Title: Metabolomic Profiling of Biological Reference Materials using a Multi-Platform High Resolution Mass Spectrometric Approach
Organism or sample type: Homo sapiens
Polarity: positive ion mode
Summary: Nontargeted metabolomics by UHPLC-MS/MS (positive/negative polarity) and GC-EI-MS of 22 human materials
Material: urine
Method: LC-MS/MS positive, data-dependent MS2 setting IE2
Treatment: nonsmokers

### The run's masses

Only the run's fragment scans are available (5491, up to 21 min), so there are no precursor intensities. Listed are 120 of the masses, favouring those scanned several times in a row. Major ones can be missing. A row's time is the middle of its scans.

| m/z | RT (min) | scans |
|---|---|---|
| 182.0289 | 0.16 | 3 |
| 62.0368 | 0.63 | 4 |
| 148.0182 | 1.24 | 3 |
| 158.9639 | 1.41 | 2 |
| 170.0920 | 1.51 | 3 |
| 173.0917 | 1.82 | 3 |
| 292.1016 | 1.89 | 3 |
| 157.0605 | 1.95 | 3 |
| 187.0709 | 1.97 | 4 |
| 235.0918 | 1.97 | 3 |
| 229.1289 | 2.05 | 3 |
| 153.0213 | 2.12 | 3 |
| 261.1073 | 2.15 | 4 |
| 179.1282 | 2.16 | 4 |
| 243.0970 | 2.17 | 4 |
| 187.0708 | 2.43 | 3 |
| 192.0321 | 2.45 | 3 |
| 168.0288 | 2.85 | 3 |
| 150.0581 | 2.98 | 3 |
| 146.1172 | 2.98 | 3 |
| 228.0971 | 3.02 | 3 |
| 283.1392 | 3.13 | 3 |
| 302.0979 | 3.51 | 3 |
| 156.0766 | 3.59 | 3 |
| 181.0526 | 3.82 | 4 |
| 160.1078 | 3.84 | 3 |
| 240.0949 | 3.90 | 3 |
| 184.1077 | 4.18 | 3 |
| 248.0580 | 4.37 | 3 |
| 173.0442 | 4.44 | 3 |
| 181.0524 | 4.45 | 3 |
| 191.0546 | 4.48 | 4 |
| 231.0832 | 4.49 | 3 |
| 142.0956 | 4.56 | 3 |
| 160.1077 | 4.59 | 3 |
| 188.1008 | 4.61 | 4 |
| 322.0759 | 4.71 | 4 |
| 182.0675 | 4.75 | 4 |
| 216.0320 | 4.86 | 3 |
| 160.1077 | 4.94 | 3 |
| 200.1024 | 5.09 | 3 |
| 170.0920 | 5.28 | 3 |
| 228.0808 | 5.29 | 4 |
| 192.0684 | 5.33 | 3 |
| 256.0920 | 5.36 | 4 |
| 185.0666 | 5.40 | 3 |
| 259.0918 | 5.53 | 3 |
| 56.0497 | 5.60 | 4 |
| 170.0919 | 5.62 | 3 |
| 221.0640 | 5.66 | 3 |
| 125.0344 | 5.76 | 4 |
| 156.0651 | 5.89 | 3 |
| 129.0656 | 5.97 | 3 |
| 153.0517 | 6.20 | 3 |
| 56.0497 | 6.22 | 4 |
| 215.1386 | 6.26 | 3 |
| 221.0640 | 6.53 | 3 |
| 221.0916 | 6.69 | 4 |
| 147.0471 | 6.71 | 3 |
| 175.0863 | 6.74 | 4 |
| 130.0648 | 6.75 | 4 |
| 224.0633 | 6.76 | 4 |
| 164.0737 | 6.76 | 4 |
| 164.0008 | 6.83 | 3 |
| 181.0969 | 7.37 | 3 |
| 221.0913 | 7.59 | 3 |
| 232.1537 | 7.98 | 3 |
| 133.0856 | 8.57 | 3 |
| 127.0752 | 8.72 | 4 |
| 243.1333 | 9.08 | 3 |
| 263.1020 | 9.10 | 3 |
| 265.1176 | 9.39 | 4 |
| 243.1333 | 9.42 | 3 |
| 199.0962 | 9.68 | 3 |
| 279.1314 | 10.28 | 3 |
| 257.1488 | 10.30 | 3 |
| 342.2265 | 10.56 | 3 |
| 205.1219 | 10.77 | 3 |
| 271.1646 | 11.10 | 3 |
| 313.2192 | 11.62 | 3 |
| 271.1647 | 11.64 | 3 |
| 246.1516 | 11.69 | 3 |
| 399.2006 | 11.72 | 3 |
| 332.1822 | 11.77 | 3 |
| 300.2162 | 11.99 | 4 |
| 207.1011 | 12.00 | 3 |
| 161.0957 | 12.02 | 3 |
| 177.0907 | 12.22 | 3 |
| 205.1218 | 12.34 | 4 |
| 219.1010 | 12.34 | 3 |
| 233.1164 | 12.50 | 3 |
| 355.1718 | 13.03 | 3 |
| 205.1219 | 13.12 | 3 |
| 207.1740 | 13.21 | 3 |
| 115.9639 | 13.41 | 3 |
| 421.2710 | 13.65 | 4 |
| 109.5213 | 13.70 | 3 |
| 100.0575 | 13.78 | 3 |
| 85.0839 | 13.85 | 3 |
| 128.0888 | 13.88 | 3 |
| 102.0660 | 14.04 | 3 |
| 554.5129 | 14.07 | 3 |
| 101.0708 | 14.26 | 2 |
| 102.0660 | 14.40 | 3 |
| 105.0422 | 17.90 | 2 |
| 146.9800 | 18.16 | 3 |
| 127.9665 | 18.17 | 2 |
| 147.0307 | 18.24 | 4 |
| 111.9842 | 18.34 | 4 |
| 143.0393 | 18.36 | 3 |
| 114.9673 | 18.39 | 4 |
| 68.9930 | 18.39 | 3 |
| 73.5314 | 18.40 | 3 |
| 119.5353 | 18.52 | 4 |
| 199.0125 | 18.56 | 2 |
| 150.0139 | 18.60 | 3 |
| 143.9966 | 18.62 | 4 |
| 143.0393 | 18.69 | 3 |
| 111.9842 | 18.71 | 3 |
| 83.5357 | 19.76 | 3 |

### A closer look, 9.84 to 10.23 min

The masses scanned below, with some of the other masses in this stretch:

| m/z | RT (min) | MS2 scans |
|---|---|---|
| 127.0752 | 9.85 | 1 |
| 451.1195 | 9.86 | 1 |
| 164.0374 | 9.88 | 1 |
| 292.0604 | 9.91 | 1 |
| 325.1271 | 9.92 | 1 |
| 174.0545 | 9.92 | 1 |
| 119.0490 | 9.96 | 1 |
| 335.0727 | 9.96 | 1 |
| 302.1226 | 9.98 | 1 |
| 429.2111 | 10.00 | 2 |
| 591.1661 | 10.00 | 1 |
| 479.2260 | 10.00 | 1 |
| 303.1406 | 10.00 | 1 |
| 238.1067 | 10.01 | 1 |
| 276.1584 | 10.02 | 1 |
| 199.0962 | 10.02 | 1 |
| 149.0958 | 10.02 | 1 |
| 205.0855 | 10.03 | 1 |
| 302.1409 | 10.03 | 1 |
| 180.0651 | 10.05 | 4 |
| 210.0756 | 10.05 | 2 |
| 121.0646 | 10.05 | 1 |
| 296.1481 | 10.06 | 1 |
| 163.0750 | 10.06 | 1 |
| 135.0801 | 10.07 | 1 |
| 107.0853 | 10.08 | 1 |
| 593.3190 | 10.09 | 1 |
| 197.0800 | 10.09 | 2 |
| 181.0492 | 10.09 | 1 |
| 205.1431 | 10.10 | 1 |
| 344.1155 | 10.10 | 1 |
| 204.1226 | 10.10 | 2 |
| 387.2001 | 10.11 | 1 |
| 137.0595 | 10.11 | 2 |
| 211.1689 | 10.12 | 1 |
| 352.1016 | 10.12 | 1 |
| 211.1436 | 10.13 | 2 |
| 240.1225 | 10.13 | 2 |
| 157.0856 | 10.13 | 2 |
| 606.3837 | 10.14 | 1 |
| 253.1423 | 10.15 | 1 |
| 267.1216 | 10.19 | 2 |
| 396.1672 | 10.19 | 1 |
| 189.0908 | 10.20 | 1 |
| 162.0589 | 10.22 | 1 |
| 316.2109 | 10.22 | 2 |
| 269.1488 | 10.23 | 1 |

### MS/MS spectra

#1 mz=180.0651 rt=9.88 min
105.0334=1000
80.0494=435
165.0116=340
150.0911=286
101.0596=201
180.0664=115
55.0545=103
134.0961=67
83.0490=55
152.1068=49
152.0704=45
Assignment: C9H10NO3+; most likely C9H9NO3 as [M+H]+. No structure assigned. (p = 0.98).
Ranked candidates for C9H9NO3 [M+H]+:
  Hippuric acid, O=C(O)CNC(=O)c1ccccc1 (35%)
  O=C(O)CNC=C1C=CC=CC1=O (4%)
  other (61%)
Fragment ions:
  55.0545 = C4H7+
  80.0494 = C5H6N+
  83.0490 = C5H7O+ (loss of C4H3NO2)
  105.0334 = C7H5O+ (loss of C2H5NO2)
  152.0704 = C8H10NO2+ (loss of CO)
  180.0664 = C9H10NO3+ precursor

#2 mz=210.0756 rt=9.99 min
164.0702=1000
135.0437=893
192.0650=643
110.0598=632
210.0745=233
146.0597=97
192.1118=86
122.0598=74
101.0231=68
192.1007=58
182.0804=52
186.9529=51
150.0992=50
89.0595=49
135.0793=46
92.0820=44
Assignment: C10H12NO4+; most likely C10H11NO4 as [M+H]+. No structure assigned. (p = 0.98).
Ranked candidates for C10H11NO4 [M+H]+:
  (4-Hydroxyanilino)-oxobutanoic acid, O=C(O)CCC(=O)Nc1ccc(O)cc1 (16%)
  4-(2-amino-5-hydroxyphenyl)-4-oxobutanoic acid, Nc1ccc(O)cc1C(=O)CCC(=O)O (5%)
  4-(2-hydroxyanilino)-4-oxobutanoic acid, O=C(O)CCC(=O)Nc1ccccc1O (4%)
  4-(5-amino-2-hydroxyphenyl)-4-oxobutanoic acid, Nc1ccc(O)c(C(=O)CCC(=O)O)c1 (4%)
  other (71%)
Fragment ions:
  89.0595 = C4H9O2+
  101.0231 = C4H5O3+
  110.0598 = C6H8NO+
  122.0598 = C7H8NO+ (loss of C3H4O3)
  135.0437 = C8H7O2+ (loss of C2H5NO2)
  135.0793 = C9H11O+ (loss of CHNO3)
  146.0597 = C9H8NO+ (loss of CH2O2 + H2O)
  164.0702 = C9H10NO2+ (loss of CH2O2)
  182.0804 = C9H12NO3+ (loss of CO)
  192.0650 = C10H10NO3+ (loss of H2O)
  210.0745 = C10H12NO4+ precursor

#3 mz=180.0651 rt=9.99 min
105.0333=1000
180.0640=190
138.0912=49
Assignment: The ion is C9H10NO3+. (p = 1.00).
Fragment ions:
  105.0333 = C7H5O+ (loss of C2H5NO2)
  180.0640 = C9H10NO3+ precursor

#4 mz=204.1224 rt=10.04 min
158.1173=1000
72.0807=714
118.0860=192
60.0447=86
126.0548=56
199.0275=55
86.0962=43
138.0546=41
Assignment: The ion is C9H18NO4+. (p = 1.00).
Fragment ions:
  60.0447 = C2H6NO+
  72.0807 = C4H10N+
  86.0962 = C5H12N+
  118.0860 = C5H12NO2+ (loss of C4H6O2)
  126.0548 = C6H8NO2+
  138.0546 = C7H8NO2+
  158.1173 = C8H16NO2+ (loss of CH2O2)

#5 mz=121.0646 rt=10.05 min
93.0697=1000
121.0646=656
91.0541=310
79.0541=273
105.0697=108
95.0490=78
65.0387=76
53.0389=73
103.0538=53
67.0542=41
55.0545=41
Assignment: The ion is C8H9O+. (p = 1.00). Class: Benzene and substituted derivatives.
Fragment ions:
  53.0389 = C4H5+ (loss of C4H4O)
  55.0545 = C4H7+ (loss of C4H2O)
  65.0387 = C5H5+ (loss of C3H4O)
  67.0542 = C5H7+ (loss of C3H2O)
  79.0541 = C6H7+ (loss of C2H2O)
  91.0541 = C7H7+ (loss of CH2O)
  93.0697 = C7H9+ (loss of CO)
  95.0490 = C6H7O+ (loss of C2H2)
  103.0538 = C8H7+ (loss of H2O)
  121.0646 = C8H9O+ precursor

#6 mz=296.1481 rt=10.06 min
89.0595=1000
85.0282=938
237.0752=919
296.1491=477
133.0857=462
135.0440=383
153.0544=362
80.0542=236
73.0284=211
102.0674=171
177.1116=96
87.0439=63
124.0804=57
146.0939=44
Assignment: Losses from the precursor: C3H9N to 237.0752. Formula candidates: C15H22NO5+ 0.71. Assuming C15H22NO5+: fragments: 237.0752 C12H13O5+, 177.1116 C8H17O4+, 153.0544 C8H9O3+, 135.0440 C8H7O2+, 133.0857 C6H13O3+, 89.0595 C4H9O2+, 87.0439 C4H7O2+, 85.0282 C4H5O2+, 73.0284 C3H5O2+. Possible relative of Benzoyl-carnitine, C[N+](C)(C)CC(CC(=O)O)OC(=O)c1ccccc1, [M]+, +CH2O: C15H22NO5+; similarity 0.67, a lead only.

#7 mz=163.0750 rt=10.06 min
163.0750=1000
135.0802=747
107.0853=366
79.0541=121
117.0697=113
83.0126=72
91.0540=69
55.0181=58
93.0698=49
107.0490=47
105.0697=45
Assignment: The ion is C10H11O2+. (p = 1.00).
Fragment ions:
  55.0181 = C3H3O+
  79.0541 = C6H7+ (loss of C4H4O2)
  83.0126 = C4H3O2+ (loss of C6H8)
  91.0540 = C7H7+ (loss of C3H4O2)
  93.0698 = C7H9+ (loss of C3H2O2)
  105.0697 = C8H9+ (loss of C2H2O2)
  107.0490 = C7H7O+ (loss of C3H4O)
  107.0853 = C8H11+ (loss of C2O2)
  117.0697 = C9H9+ (loss of CH2O2)
  135.0802 = C9H11O+ (loss of CO)
  163.0750 = C10H11O2+ precursor

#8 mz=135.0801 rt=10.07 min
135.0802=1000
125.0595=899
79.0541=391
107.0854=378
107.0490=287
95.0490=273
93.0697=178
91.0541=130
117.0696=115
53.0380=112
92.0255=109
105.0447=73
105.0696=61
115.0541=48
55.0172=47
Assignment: The ion is C9H11O+. (p = 1.00).
Fragment ions:
  53.0380 = C4H5+ (loss of C5H6O)
  55.0172 = C3H3O+ (loss of C6H8)
  79.0541 = C6H7+ (loss of C3H4O)
  91.0541 = C7H7+ (loss of C2H4O)
  92.0255 = C6H4O+•
  93.0697 = C7H9+ (loss of C2H2O)
  95.0490 = C6H7O+ (loss of C3H4)
  105.0696 = C8H9+ (loss of CH2O)
  107.0490 = C7H7O+ (loss of C2H4)
  107.0854 = C8H11+ (loss of CO)
  117.0696 = C9H9+ (loss of H2O)
  135.0802 = C9H11O+ precursor

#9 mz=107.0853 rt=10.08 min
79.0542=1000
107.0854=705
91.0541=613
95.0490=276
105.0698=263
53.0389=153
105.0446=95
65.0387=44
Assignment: The ion is C8H11+. (p = 1.00).
Fragment ions:
  53.0389 = C4H5+ (loss of C4H6)
  65.0387 = C5H5+ (loss of C3H6)
  79.0542 = C6H7+ (loss of C2H4)
  91.0541 = C7H7+ (loss of CH4)
  107.0854 = C8H11+ precursor

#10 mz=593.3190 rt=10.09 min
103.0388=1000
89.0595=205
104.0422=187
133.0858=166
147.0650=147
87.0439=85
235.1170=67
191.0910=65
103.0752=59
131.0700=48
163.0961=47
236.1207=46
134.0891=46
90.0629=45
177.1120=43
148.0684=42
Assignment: Fragments with one fitting formula: 147.0650 C6H11O4+, 133.0858 C6H13O3+, 103.0752 C5H11O2+, 103.0388 C4H7O3+, 89.0595 C4H9O2+, 87.0439 C4H7O2+.

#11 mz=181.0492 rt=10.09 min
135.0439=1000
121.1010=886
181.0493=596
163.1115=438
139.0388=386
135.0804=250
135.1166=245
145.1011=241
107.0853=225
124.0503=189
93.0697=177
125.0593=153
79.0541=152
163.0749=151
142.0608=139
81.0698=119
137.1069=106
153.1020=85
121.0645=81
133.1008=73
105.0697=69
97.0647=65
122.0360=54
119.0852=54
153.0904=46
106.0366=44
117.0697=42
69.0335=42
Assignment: C9H9O4+; most likely C9H8O4 as [M+H]+. No structure assigned.

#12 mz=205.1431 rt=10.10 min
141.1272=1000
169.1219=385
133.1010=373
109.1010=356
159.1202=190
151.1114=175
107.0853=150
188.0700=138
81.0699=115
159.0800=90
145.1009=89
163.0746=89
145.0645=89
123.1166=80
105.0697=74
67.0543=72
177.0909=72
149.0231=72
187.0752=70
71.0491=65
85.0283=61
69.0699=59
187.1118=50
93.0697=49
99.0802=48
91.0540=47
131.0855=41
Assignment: C10H21O4+; most likely C10H20O4 as [M+H]+. No structure assigned. (p = 0.96).
Fragment ions:
  67.0543 = C5H7+
  69.0699 = C5H9+
  71.0491 = C4H7O+
  81.0699 = C6H9+
  85.0283 = C4H5O2+
  91.0540 = C7H7+
  93.0697 = C7H9+
  99.0802 = C6H11O+
  105.0697 = C8H9+
  107.0853 = C8H11+
  109.1010 = C8H13+
  123.1166 = C9H15+
  133.1010 = C10H13+
  141.1272 = C9H17O+ (loss of CH2O2 + H2O)
  151.1114 = C10H15O+ (loss of 3 H2O)
  169.1219 = C10H17O2+ (loss of 2 H2O)

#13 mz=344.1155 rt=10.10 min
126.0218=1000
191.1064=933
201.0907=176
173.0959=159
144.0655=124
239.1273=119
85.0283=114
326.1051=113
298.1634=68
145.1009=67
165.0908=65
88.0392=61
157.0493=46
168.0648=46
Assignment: C15H22NO6S+; most likely C15H21NO6S as [M+H]+. No structure assigned. (p = 0.94).
Fragment ions:
  85.0283 = C4H5O2+
  88.0392 = C3H6NO2+
  126.0218 = C2H8NO3S+
  144.0655 = C6H10NO3+
  145.1009 = C11H13+
  157.0493 = C7H9O4+
  165.0908 = C10H13O2+
  168.0648 = C8H10NO3+
  173.0959 = C12H13O+
  191.1064 = C12H15O2+
  201.0907 = C13H13O2+
  239.1273 = C13H19O4+
  326.1051 = C15H20NO5S+ (loss of H2O)

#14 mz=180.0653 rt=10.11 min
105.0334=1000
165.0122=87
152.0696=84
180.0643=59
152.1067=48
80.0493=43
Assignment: The ion is C9H10NO3+. May be an in-source fragment. (p = 1.00).
Fragment ions:
  80.0493 = C5H6N+
  105.0334 = C7H5O+ (loss of C2H5NO2)
  152.0696 = C8H10NO2+ (loss of CO)
  180.0643 = C9H10NO3+ precursor

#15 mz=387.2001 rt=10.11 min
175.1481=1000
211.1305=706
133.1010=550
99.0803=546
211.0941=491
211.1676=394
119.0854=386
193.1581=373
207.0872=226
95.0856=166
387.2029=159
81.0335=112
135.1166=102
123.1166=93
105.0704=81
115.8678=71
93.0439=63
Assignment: The ion is C19H31O8+. (p = 0.99).
Fragment ions:
  81.0335 = C5H5O+
  95.0856 = C7H11+
  99.0803 = C6H11O+
  105.0704 = C8H9+
  119.0854 = C9H11+
  123.1166 = C9H15+
  133.1010 = C10H13+
  135.1166 = C10H15+
  175.1481 = C13H19+
  193.1581 = C13H21O+
  387.2029 = C19H31O8+ precursor

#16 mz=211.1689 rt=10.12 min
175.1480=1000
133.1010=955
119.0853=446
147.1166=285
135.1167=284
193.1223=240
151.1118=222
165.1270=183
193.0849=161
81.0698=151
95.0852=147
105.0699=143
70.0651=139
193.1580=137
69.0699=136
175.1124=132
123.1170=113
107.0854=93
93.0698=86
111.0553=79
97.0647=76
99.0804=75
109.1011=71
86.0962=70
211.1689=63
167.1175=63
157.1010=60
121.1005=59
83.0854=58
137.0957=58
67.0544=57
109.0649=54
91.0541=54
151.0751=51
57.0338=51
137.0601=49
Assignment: Losses from the precursor: H2O to 193.1580, 2 H2O to 175.1480, C2H6O to 165.1270. Fragments with one fitting formula: 167.1175 C9H15N2O+, 165.1270 C11H17O+, 151.1118 C10H15O+, 137.0957 C9H13O+, 135.1167 C10H15+, 123.1170 C9H15+, 121.1005 C9H13+, 109.1011 C8H13+, 109.0649 C7H9O+, 107.0854 C8H11+, 99.0804 C6H11O+, 97.0647 C6H9O+, 95.0852 C7H11+, 93.0698 C7H9+, 83.0854 C6H11+, 81.0698 C6H9+, 69.0699 C5H9+, 67.0544 C5H7+, 57.0338 C3H5O+.

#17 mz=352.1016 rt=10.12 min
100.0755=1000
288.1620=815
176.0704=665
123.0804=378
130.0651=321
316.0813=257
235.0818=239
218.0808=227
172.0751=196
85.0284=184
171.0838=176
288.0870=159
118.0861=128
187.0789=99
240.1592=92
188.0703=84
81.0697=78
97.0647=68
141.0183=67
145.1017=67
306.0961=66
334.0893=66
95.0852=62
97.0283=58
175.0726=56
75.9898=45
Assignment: Tentative composition C16H18NO8+. (p = 0.82).
Fragment ions:
  81.0697 = C6H9+
  85.0284 = C4H5O2+
  95.0852 = C7H11+
  97.0283 = C5H5O2+
  97.0647 = C6H9O+
  100.0755 = C5H10NO+
  118.0861 = C5H12NO2+
  123.0804 = C8H11O+
  130.0651 = C9H8N+
  141.0183 = C6H5O4+
  145.1017 = C11H13+
  172.0751 = C11H10NO+
  176.0704 = C10H10NO2+
  188.0703 = C11H10NO2+
  218.0808 = C12H12NO3+
  288.0870 = C15H14NO5+ (loss of CH2O2 + H2O)
  306.0961 = C15H16NO6+ (loss of CH2O2)
  316.0813 = C16H14NO6+ (loss of 2 H2O)

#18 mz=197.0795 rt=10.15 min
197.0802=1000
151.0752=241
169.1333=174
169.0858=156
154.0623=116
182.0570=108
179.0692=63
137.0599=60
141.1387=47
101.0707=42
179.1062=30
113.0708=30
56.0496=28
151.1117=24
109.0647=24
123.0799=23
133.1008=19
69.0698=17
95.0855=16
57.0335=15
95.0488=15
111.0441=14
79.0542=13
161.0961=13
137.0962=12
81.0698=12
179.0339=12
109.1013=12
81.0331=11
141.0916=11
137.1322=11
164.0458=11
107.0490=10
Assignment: The ion is C10H13O4+. (p = 0.92).
Fragment ions:
  57.0335 = C3H5O+
  69.0698 = C5H9+
  79.0542 = C6H7+
  81.0331 = C5H5O+
  81.0698 = C6H9+
  95.0488 = C6H7O+
  95.0855 = C7H11+
  107.0490 = C7H7O+ (loss of C3H6O3)
  109.0647 = C7H9O+ (loss of C3H4O3)
  109.1013 = C8H13+ (loss of C2O4)
  111.0441 = C6H7O2+ (loss of C4H6O2)
  123.0799 = C8H11O+ (loss of C2H2O3)
  137.0599 = C8H9O2+ (loss of C2H4O2)
  141.0916 = C8H13O2+ (loss of C2O2)
  151.0752 = C9H11O2+ (loss of CH2O2)
  154.0623 = C8H10O3+•
  169.0858 = C9H13O3+ (loss of CO)
  179.0692 = C10H11O3+ (loss of H2O)
  182.0570 = C9H10O4+•
  197.0802 = C10H13O4+ precursor

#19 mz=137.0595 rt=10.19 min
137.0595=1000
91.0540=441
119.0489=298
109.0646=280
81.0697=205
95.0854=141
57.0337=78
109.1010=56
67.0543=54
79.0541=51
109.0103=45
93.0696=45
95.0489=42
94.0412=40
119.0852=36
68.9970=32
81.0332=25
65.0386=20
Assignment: The ion is C8H9O2+. (p = 1.00).
Fragment ions:
  57.0337 = C3H5O+ (loss of C5H4O)
  65.0386 = C5H5+ (loss of C3H4O2)
  67.0543 = C5H7+ (loss of C3H2O2)
  68.9970 = C3HO2+ (loss of C5H8)
  79.0541 = C6H7+ (loss of C2H2O2)
  81.0332 = C5H5O+ (loss of C3H4O)
  81.0697 = C6H9+ (loss of C2O2)
  91.0540 = C7H7+ (loss of CH2O2)
  93.0696 = C7H9+ (loss of CO2)
  95.0489 = C6H7O+ (loss of C2H2O)
  109.0646 = C7H9O+ (loss of CO)
  119.0489 = C8H7O+ (loss of H2O)
  137.0595 = C8H9O2+ precursor

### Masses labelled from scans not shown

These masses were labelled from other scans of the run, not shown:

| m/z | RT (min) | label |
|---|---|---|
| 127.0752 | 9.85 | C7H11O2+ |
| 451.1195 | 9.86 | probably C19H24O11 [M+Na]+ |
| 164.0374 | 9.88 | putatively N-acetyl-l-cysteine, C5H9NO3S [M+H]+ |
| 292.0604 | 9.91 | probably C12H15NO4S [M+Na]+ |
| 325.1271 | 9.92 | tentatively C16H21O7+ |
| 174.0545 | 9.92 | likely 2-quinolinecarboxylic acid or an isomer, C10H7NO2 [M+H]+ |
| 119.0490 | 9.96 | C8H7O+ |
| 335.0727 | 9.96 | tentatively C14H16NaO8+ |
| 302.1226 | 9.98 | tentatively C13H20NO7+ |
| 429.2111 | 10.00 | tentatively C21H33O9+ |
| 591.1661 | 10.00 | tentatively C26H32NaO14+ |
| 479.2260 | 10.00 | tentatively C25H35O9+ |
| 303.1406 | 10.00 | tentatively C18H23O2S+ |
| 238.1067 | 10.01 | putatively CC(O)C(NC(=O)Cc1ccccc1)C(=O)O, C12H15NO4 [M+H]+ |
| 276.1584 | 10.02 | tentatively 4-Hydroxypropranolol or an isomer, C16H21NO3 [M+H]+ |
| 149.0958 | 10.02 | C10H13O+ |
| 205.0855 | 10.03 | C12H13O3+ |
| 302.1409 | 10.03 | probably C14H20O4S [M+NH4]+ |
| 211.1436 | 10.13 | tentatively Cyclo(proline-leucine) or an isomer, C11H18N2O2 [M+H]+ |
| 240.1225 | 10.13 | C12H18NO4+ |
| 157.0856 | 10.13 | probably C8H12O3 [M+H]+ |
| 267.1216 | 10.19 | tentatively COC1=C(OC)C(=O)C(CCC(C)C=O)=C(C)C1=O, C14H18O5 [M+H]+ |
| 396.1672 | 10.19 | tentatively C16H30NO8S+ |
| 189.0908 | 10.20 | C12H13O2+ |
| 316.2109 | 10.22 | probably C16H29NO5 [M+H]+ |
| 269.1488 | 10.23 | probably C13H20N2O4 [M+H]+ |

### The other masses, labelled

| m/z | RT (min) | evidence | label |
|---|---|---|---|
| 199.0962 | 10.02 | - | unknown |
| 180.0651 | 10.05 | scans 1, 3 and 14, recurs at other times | probably C9H9NO3 [M+H]+ (perhaps background, or a peak's tail) |
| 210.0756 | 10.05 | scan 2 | probably C10H11NO4 [M+H]+ |
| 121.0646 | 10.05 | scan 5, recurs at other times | C8H9O+ (perhaps background, or a peak's tail) |
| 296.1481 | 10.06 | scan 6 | unknown |
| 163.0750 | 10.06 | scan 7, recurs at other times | C10H11O2+ (perhaps background, or a peak's tail) |
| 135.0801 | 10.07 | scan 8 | C9H11O+ |
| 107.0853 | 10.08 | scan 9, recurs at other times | C8H11+ (perhaps background, or a peak's tail) |
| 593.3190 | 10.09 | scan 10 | unknown |
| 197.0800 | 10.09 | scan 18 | C10H13O4+ |
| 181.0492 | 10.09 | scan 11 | probably C9H8O4 [M+H]+ |
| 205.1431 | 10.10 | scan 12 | probably C10H20O4 [M+H]+ |
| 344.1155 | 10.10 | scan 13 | probably C15H21NO6S [M+H]+ |
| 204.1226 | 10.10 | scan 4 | C9H18NO4+ |
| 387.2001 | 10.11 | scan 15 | C19H31O8+ |
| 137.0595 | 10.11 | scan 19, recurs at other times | C8H9O2+ (perhaps background, or a peak's tail) |
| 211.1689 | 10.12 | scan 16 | unknown |
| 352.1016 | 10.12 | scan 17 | tentatively C16H18NO8+ |
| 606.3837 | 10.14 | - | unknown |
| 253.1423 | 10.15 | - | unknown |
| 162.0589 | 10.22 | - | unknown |